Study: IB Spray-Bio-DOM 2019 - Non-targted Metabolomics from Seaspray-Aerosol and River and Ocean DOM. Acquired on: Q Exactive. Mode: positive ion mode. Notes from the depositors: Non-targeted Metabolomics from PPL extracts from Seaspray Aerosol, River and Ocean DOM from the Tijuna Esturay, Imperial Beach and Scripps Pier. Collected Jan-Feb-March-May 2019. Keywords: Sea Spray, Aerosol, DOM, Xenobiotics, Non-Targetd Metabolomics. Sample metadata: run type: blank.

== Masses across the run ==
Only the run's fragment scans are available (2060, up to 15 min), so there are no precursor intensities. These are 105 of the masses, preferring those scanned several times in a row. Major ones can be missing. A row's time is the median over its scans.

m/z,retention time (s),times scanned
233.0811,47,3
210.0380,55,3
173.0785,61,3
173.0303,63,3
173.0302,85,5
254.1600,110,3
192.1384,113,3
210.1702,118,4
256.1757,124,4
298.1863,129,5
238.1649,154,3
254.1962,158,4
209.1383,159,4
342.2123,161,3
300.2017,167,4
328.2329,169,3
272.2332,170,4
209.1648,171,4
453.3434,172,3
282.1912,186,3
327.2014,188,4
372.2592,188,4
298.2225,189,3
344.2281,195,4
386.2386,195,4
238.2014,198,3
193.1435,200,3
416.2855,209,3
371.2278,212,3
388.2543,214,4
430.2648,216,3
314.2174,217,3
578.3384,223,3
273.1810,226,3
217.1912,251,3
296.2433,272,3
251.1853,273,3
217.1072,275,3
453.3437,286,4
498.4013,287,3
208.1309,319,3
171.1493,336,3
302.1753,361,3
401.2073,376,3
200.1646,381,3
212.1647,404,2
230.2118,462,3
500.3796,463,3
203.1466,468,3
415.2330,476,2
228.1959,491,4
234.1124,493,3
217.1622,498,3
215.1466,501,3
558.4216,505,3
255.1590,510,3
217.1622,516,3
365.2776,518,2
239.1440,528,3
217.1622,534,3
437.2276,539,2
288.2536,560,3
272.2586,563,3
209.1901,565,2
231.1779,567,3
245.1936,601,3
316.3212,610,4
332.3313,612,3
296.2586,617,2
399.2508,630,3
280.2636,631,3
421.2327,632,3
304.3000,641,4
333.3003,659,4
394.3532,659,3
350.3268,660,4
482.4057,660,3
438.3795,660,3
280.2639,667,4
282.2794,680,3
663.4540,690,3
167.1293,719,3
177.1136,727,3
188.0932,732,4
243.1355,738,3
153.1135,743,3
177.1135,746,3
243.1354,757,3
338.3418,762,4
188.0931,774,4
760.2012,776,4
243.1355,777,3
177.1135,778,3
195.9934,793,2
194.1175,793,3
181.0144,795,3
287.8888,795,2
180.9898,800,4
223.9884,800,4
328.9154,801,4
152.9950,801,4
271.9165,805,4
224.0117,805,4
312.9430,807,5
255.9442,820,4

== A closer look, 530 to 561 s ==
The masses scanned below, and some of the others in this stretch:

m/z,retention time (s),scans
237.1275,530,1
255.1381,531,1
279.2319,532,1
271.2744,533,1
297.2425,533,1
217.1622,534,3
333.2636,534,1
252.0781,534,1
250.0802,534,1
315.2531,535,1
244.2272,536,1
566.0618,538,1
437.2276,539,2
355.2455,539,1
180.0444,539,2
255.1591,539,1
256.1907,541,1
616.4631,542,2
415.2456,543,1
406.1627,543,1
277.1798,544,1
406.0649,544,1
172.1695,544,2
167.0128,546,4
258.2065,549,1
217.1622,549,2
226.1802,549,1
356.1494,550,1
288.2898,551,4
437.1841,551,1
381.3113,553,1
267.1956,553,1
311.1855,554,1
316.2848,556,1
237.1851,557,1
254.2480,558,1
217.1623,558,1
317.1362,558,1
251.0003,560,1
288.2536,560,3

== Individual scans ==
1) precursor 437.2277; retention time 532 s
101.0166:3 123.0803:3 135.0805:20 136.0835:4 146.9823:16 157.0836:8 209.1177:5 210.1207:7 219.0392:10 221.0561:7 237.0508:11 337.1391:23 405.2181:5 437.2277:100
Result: C18H39NaO8P+; most likely C18H39O8P as [M+Na]+. No structure assigned. Class: Organic phosphoric acids and derivatives.
Chance of each structure for C18H39O8P [M+Na]+:
- bis(2-butoxyethyl) 2-(4-hydroxybutoxy)ethyl phosphate, CCCCOCCOP(=O)(OCCOCCCC)OCCOCCCCO: 36%
- bis(2-butoxyethyl) 2-(3-hydroxybutoxy)ethyl phosphate, CCCCOCCOP(=O)(OCCOCCCC)OCCOCCC(C)O: 25%
- bis(2-butoxyethyl) 2-(2-hydroxybutoxy)ethyl phosphate, CCCCOCCOP(=O)(OCCOCCCC)OCCOCC(O)CC (in silico): 4%
- not listed: 35%
Annotated peaks:
- 437.2277: C18H39NaO8P+ precursor
- 337.1391: C12H27NaO7P+
- 237.0508: C6H15NaO6P+
- 221.0561: C6H15NaO5P+
- 219.0392: C6H13NaO5P+
- 209.1177: C12H17O3+
- 157.0836: C6H14NaO3+
- 146.9823: C2H5NaO4P+
- 135.0805: C9H11O+
- 123.0803: C8H11O+

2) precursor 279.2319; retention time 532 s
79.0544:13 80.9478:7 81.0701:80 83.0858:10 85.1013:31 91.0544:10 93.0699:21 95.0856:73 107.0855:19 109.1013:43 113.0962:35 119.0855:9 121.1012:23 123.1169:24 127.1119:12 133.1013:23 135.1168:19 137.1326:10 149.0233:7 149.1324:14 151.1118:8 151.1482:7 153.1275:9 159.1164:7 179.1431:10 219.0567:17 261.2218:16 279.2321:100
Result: The ion is C18H31O2+.
Annotated peaks:
- 279.2321: C18H31O2+ precursor
- 261.2218: C18H29O+ (H2O lost)
- 179.1431: C12H19O+
- 153.1275: C10H17O+
- 151.1482: C11H19+
- 151.1118: C10H15O+
- 149.1324: C11H17+
- 137.1326: C10H17+
- 135.1168: C10H15+
- 133.1013: C10H13+
- 127.1119: C8H15O+
- 123.1169: C9H15+
- 121.1012: C9H13+
- 119.0855: C9H11+
- 113.0962: C7H13O+
- 109.1013: C8H13+
- 107.0855: C8H11+
- 95.0856: C7H11+
- 93.0699: C7H9+
- 91.0544: C7H7+
- 85.1013: C6H13+
- 83.0858: C6H11+
- 81.0701: C6H9+
- 79.0544: C6H7+

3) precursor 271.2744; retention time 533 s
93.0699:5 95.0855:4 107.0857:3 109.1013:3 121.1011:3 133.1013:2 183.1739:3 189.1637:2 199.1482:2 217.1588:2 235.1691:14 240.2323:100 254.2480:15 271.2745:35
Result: Tentatively N-[3-(methylamino)propyl]dodecanamide, CCCCCCCCCCCC(=O)NCCCNC or a related isomer (C16H34N2O, [M+H]+).
Annotated peaks:
- 271.2745: C16H35N2O+ precursor
- 254.2480: C16H32NO+ (NH3 lost)
- 240.2323: C15H30NO+ (CH5N lost)
- 95.0855: C7H11+
- 93.0699: C7H9+

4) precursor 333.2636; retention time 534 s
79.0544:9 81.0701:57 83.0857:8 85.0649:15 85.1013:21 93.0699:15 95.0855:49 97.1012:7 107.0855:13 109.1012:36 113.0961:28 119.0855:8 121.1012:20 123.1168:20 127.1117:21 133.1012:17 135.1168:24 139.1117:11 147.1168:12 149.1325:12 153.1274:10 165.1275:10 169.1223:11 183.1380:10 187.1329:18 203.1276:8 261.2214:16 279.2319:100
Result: C18H37O5+; most likely C18H36O5 as [M+H]+. No structure assigned.
Chance of each structure for C18H36O5 [M+H]+:
- 9,11,12-trihydroxyoctadecanoic acid, CCCCCCC(O)C(O)CC(O)CCCCCCCC(=O)O: 9%
- 10,11,12-trihydroxyoctadecanoic acid, CCCCCCC(O)C(O)C(O)CCCCCCCCC(=O)O: 6%
- 9,10,12-trihydroxyoctadecanoic acid, CCCCCCC(O)CC(O)C(O)CCCCCCCC(=O)O: 5%
- not listed: 80%
Annotated peaks:
- 279.2319: C18H31O2+ (3 H2O lost)
- 261.2214: C18H29O+
- 203.1276: C10H19O4+
- 187.1329: C10H19O3+
- 183.1380: C11H19O2+
- 169.1223: C10H17O2+
- 165.1275: C11H17O+
- 153.1274: C10H17O+
- 149.1325: C11H17+
- 147.1168: C11H15+
- 139.1117: C9H15O+
- 135.1168: C10H15+
- 133.1012: C10H13+
- 127.1117: C8H15O+
- 123.1168: C9H15+
- 121.1012: C9H13+
- 119.0855: C9H11+
- 113.0961: C7H13O+
- 109.1012: C8H13+
- 107.0855: C8H11+
- 97.1012: C7H13+
- 95.0855: C7H11+
- 93.0699: C7H9+
- 85.1013: C6H13+
- 85.0649: C5H9O+
- 83.0857: C6H11+
- 81.0701: C6H9+
- 79.0544: C6H7+

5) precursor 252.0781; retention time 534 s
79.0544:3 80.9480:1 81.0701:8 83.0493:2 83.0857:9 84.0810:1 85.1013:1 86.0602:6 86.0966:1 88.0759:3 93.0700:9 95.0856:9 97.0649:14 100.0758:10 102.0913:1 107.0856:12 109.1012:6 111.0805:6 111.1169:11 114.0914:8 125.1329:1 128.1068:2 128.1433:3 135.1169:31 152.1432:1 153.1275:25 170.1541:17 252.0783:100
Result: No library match. Formula: undetermined. Small ions: 135.1169 C10H15+, 114.0914 C6H12NO+, 111.0805 C7H11O+, 109.1012 C8H13+, 107.0856 C8H11+, 100.0758 C5H10NO+, 97.0649 C6H9O+, 95.0856 C7H11+, 93.0700 C7H9+, 88.0759 C4H10NO+, 86.0602 C4H8NO+, 83.0857 C6H11+, 83.0493 C5H7O+, 81.0701 C6H9+, 79.0544 C6H7+.

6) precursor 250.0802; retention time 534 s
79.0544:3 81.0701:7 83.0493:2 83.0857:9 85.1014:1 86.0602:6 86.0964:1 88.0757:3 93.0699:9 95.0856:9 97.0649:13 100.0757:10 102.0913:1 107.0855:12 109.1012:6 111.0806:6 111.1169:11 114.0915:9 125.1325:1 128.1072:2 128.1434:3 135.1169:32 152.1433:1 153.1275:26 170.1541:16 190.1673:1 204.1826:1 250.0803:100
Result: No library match. Formula: undetermined. Small ions: 114.0915 C6H12NO+, 100.0757 C5H10NO+, 97.0649 C6H9O+, 88.0757 C4H10NO+, 86.0602 C4H8NO+, 83.0493 C5H7O+.

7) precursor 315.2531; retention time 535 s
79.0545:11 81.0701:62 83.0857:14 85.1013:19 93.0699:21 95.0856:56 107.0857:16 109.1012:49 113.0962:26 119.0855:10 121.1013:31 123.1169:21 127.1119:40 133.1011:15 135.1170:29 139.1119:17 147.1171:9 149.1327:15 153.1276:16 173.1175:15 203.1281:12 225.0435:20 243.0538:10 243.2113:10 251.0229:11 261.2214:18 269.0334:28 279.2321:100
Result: Comes out with scan 4, and the two masses fit one molecule, C18H36O5, as [M+H]+ there and [M+H-H2O]+ here. The ion is then C18H35O4+.
Chance of each structure for C18H34O4 [M+H]+:
- 18-hydroxy-(9,10)-epoxy-octadecanoate, O=C(O)CCCCCCCC1OC1CCCCCCCCO: 10%
- not listed: 90%
Annotated peaks:
- 279.2321: C18H31O2+ (2 H2O lost)
- 261.2214: C18H29O+ (3 H2O lost)
- 243.2113: C18H27+
- 203.1281: C10H19O4+
- 173.1175: C9H17O3+
- 153.1276: C10H17O+
- 149.1327: C11H17+
- 147.1171: C11H15+
- 139.1119: C9H15O+
- 135.1170: C10H15+
- 133.1011: C10H13+
- 127.1119: C8H15O+
- 123.1169: C9H15+
- 121.1013: C9H13+
- 119.0855: C9H11+
- 113.0962: C7H13O+
- 109.1012: C8H13+
- 107.0857: C8H11+
- 95.0856: C7H11+
- 93.0699: C7H9+
- 85.1013: C6H13+
- 83.0857: C6H11+
- 81.0701: C6H9+
- 79.0545: C6H7+

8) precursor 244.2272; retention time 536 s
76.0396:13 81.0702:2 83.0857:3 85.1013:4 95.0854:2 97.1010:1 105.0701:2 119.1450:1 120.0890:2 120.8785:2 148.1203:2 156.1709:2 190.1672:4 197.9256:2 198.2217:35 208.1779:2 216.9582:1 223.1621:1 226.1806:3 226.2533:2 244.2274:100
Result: Tentatively 2-(dodecylamino)acetic acid, CCCCCCCCCCCCNCC(=O)O or a related isomer (C14H29NO2, [M+H]+). Class: Carboxylic acids and derivatives.
Annotated peaks:
- 244.2274: C14H30NO2+ precursor
- 198.2217: C13H28N+ (CH2O2 lost)
- 105.0701: C8H9+
- 97.1010: C7H13+
- 95.0854: C7H11+
- 85.1013: C6H13+
- 83.0857: C6H11+
- 81.0702: C6H9+
- 76.0396: C2H6NO2+

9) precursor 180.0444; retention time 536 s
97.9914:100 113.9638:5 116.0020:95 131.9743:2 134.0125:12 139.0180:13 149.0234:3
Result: Reads as calcium adduct ion (CaC6H10N3O+).

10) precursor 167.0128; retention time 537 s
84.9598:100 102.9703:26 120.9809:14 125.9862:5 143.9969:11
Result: Likely inorganic or metal-containing ion.

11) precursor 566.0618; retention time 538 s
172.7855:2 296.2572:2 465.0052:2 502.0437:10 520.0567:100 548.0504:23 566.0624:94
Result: Level 4: C23H13FN7O8P | [M+H]+.
Annotated peaks:
- 566.0624: C23H14FN7O8P+ precursor
- 548.0504: C23H12FN7O7P+ (H2O lost)
- 520.0567: C22H12FN7O6P+ (CH2O2 lost)

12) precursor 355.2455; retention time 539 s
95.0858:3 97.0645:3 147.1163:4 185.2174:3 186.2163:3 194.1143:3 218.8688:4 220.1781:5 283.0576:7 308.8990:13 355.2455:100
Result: Elutes with scan 4, and the two masses fit one molecule, C18H36O5, as [M+H]+ there and [M+Na]+ here. That would make the ion C18H36NaO5+.

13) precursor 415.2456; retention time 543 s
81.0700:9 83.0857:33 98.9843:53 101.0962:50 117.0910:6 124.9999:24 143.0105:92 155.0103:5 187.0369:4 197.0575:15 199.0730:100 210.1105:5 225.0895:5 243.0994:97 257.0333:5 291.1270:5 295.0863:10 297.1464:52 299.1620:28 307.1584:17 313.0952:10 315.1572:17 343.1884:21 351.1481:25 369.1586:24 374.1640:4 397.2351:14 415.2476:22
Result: Comes out with scan 1, and together they fit one molecule, C18H39O8P, as [M+Na]+ there and [M+H]+ here. [M+H]+ of C18H39O8P; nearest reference CCCCOCCOP(=O)(OCCOCCCC)OCCOCCC(C)O, or a close isomer.
Annotated peaks:
- 415.2476: C18H40O8P+ precursor
- 397.2351: C18H38O7P+ (H2O lost)
- 343.1884: C14H32O7P+ (C4H8O lost)
- 315.1572: C12H28O7P+
- 299.1620: C12H28O6P+
- 297.1464: C12H26O6P+
- 243.0994: C8H20O6P+
- 225.0895: C8H18O5P+
- 199.0730: C6H16O5P+
- 197.0575: C6H14O5P+
- 187.0369: C4H12O6P+
- 155.0103: C3H8O5P+
- 143.0105: C2H8O5P+
- 124.9999: C2H6O4P+
- 117.0910: C6H13O2+
- 101.0962: C6H13O+
- 98.9843: H4O4P+
- 83.0857: C6H11+
- 81.0700: C6H9+

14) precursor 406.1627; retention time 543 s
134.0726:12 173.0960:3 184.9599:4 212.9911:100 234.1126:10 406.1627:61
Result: Best ion formula, uncertain: C22H25NNaO5+. Another ion of the same compound would help confirm this. Some main peaks are unassigned, so the spectrum may be mixed.

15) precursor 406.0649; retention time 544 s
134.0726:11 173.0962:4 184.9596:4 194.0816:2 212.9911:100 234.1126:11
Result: C19H21BrNO4+; most likely C19H20BrNO4 as [M+H]+. No structure assigned.
Chance of each structure for C19H20BrNO4 [M+H]+:
- CC(C)(c1ccc(OCC2CNC(=O)O2)cc1)c1ccc(O)c(Br)c1 (in silico): 12%
- not listed: 88%
Annotated peaks:
- 234.1126: C13H16NO3+
- 212.9911: C9H10BrO+
- 134.0726: C9H10O+•

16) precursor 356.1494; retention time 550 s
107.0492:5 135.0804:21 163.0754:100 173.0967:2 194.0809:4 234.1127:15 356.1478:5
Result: C20H22NO5+; most likely C20H21NO5 as [M+H]+. No structure assigned.
Annotated peaks:
- 356.1478: C20H22NO5+ precursor
- 234.1127: C13H16NO3+
- 194.0809: C10H12NO3+
- 163.0754: C10H11O2+
- 135.0804: C9H11O+
- 107.0492: C7H7O+

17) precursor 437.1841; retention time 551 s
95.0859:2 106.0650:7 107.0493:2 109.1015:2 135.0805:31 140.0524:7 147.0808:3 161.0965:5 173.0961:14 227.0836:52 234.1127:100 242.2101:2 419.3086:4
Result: Best ion formula, uncertain: C23H26ClN6O+. This scan alone may not settle the call.
Chance of each structure for C23H25ClN6O [M+H]+:
- CCCCc1nc(Cl)c(COC)n1Cc1ccc(-c2ccccc2-c2nn[nH]n2)cc1: 32%
- not listed: 68%
Annotated peaks:
- 234.1127: C8H17ClN5O+
- 173.0961: C12H13O+
- 161.0965: C11H13O+
- 135.0805: C9H11O+
- 106.0650: C7H8N+

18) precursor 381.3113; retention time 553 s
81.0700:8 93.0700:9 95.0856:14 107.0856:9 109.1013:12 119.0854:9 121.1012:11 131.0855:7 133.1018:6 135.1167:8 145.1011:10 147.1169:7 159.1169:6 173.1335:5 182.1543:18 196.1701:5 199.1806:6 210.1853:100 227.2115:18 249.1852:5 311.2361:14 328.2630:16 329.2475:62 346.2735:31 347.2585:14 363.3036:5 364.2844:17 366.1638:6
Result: Best ion formula, uncertain: C22H41N2O3+. The call may need more than this one scan.
Annotated peaks:
- 364.2844: C22H38NO3+ (NH3 lost)
- 346.2735: C22H36NO2+ (H2O + NH3 lost)
- 328.2630: C22H34NO+ (2 H2O + NH3 lost)
- 249.1852: C16H25O2+
- 227.2115: C13H27N2O+
- 210.1853: C13H24NO+
- 199.1806: C11H23N2O+
- 196.1701: C12H22NO+
- 182.1543: C11H20NO+
- 173.1335: C13H17+
- 159.1169: C12H15+
- 147.1169: C11H15+
- 145.1011: C11H13+
- 135.1167: C10H15+
- 133.1018: C10H13+
- 131.0855: C10H11+
- 121.1012: C9H13+
- 119.0854: C9H11+
- 109.1013: C8H13+
- 107.0856: C8H11+
- 95.0856: C7H11+
- 93.0700: C7H9+
- 81.0700: C6H9+

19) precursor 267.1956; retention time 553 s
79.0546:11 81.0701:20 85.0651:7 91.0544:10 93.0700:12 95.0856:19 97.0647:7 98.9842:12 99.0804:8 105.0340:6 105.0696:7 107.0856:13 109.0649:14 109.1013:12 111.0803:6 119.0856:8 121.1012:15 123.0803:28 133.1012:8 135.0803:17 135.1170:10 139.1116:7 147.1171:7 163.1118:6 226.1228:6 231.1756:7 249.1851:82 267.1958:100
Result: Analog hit: FA 18:2;O3 | [M+H-2H2O]+ | delta -26.0157 | -C2H2. Ion formula C16H27O3+. The scaffold is a hypothesis.
Annotated peaks:
- 267.1958: C16H27O3+ precursor
- 249.1851: C16H25O2+ (H2O lost)
- 163.1118: C11H15O+
- 147.1171: C11H15+
- 135.1170: C10H15+
- 135.0803: C9H11O+
- 133.1012: C10H13+
- 123.0803: C8H11O+
- 121.1012: C9H13+
- 119.0856: C9H11+
- 111.0803: C7H11O+
- 109.1013: C8H13+
- 109.0649: C7H9O+
- 107.0856: C8H11+
- 105.0696: C8H9+
- 99.0804: C6H11O+
- 97.0647: C6H9O+
- 95.0856: C7H11+
- 93.0700: C7H9+
- 91.0544: C7H7+
- 81.0701: C6H9+
- 79.0546: C6H7+

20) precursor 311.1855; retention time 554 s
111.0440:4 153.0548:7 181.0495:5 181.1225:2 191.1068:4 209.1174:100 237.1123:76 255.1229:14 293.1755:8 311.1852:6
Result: C17H27O5+; most likely C17H26O5 as [M+H]+. No structure assigned.
Annotated peaks:
- 311.1852: C17H27O5+ precursor
- 293.1755: C17H25O4+ (H2O lost)
- 255.1229: C13H19O5+ (C4H8 lost)
- 237.1123: C13H17O4+ (C4H10O lost)
- 209.1174: C12H17O3+
- 191.1068: C12H15O2+
- 181.0495: C9H9O4+
- 153.0548: C8H9O3+
- 111.0440: C6H7O2+

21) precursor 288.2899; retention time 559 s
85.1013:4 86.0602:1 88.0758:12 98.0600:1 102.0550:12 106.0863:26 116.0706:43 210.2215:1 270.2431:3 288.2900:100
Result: The ion is C17H38NO2+.

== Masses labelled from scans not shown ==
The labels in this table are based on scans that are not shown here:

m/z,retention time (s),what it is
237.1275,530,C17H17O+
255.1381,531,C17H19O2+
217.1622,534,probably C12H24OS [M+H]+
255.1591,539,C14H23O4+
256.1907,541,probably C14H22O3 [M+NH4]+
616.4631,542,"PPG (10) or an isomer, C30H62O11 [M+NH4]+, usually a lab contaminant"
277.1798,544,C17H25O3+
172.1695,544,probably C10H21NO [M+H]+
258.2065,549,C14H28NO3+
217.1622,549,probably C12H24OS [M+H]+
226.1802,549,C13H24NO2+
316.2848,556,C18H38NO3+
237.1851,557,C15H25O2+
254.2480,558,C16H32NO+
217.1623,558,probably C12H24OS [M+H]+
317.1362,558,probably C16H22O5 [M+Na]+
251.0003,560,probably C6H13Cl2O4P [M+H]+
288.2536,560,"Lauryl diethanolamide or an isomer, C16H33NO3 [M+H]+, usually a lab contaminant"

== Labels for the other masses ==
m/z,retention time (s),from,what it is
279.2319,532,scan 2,C18H31O2+
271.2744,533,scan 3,"tentatively N-[3-(methylamino)propyl]dodecanamide or an isomer, C16H34N2O [M+H]+, usually a lab contaminant"
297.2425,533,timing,probably [M+H-2H2O]+ of the molecule that gives 333.2636 (C18H36O5)
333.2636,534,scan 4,probably C18H36O5 [M+H]+
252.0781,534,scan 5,unknown
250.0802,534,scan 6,unknown
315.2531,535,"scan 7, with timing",probably [M+H-H2O]+ of the molecule that gives 333.2636 (C18H36O5)
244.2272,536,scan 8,"tentatively 2-(dodecylamino)acetic acid or an isomer, C14H29NO2 [M+H]+, usually a lab contaminant"
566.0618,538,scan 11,probably C23H13FN7O8P [M+H]+
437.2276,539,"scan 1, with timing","probably [M+Na]+ of the molecule that gives 415.2456 (tentatively CCCCOCCOP(=O)(OCCOCCCC)OCCOCCC(C)O or an isomer), usually a lab contaminant"
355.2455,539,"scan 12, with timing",probably [M+Na]+ of the molecule that gives 333.2636 (C18H36O5)
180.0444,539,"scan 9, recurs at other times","probably a calcium adduct ion (perhaps background, or a peak's tail)"
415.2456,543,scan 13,"tentatively CCCCOCCOP(=O)(OCCOCCCC)OCCOCCC(C)O or an isomer, C18H39O8P [M+H]+, usually a lab contaminant"
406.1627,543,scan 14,tentatively C22H25NNaO5+ (the spectrum may be mixed)
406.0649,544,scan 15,probably C19H20BrNO4 [M+H]+
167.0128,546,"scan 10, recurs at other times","probably an inorganic or metal-containing ion (perhaps background, or a peak's tail)"
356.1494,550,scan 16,probably C20H21NO5 [M+H]+
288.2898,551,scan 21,probably C17H38NO2+
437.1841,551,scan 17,tentatively C23H26ClN6O+
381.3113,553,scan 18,tentatively C22H41N2O3+
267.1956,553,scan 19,C16H27O3+
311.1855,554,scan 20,probably C17H26O5 [M+H]+

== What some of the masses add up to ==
- At 534 s, 4 masses probably come from one molecule, C18H36O5: 333.2636 [M+H]+, 355.2455 [M+Na]+, 315.2531 [M+H-H2O]+ and 297.2425 [M+H-2H2O]+.
- At 543 s, 2 masses probably come from one molecule, tentatively CCCCOCCOP(=O)(OCCOCCCC)OCCOCCC(C)O or an isomer (C18H39O8P), usually a lab contaminant: 415.2456 [M+H]+ and 437.2276 [M+Na]+.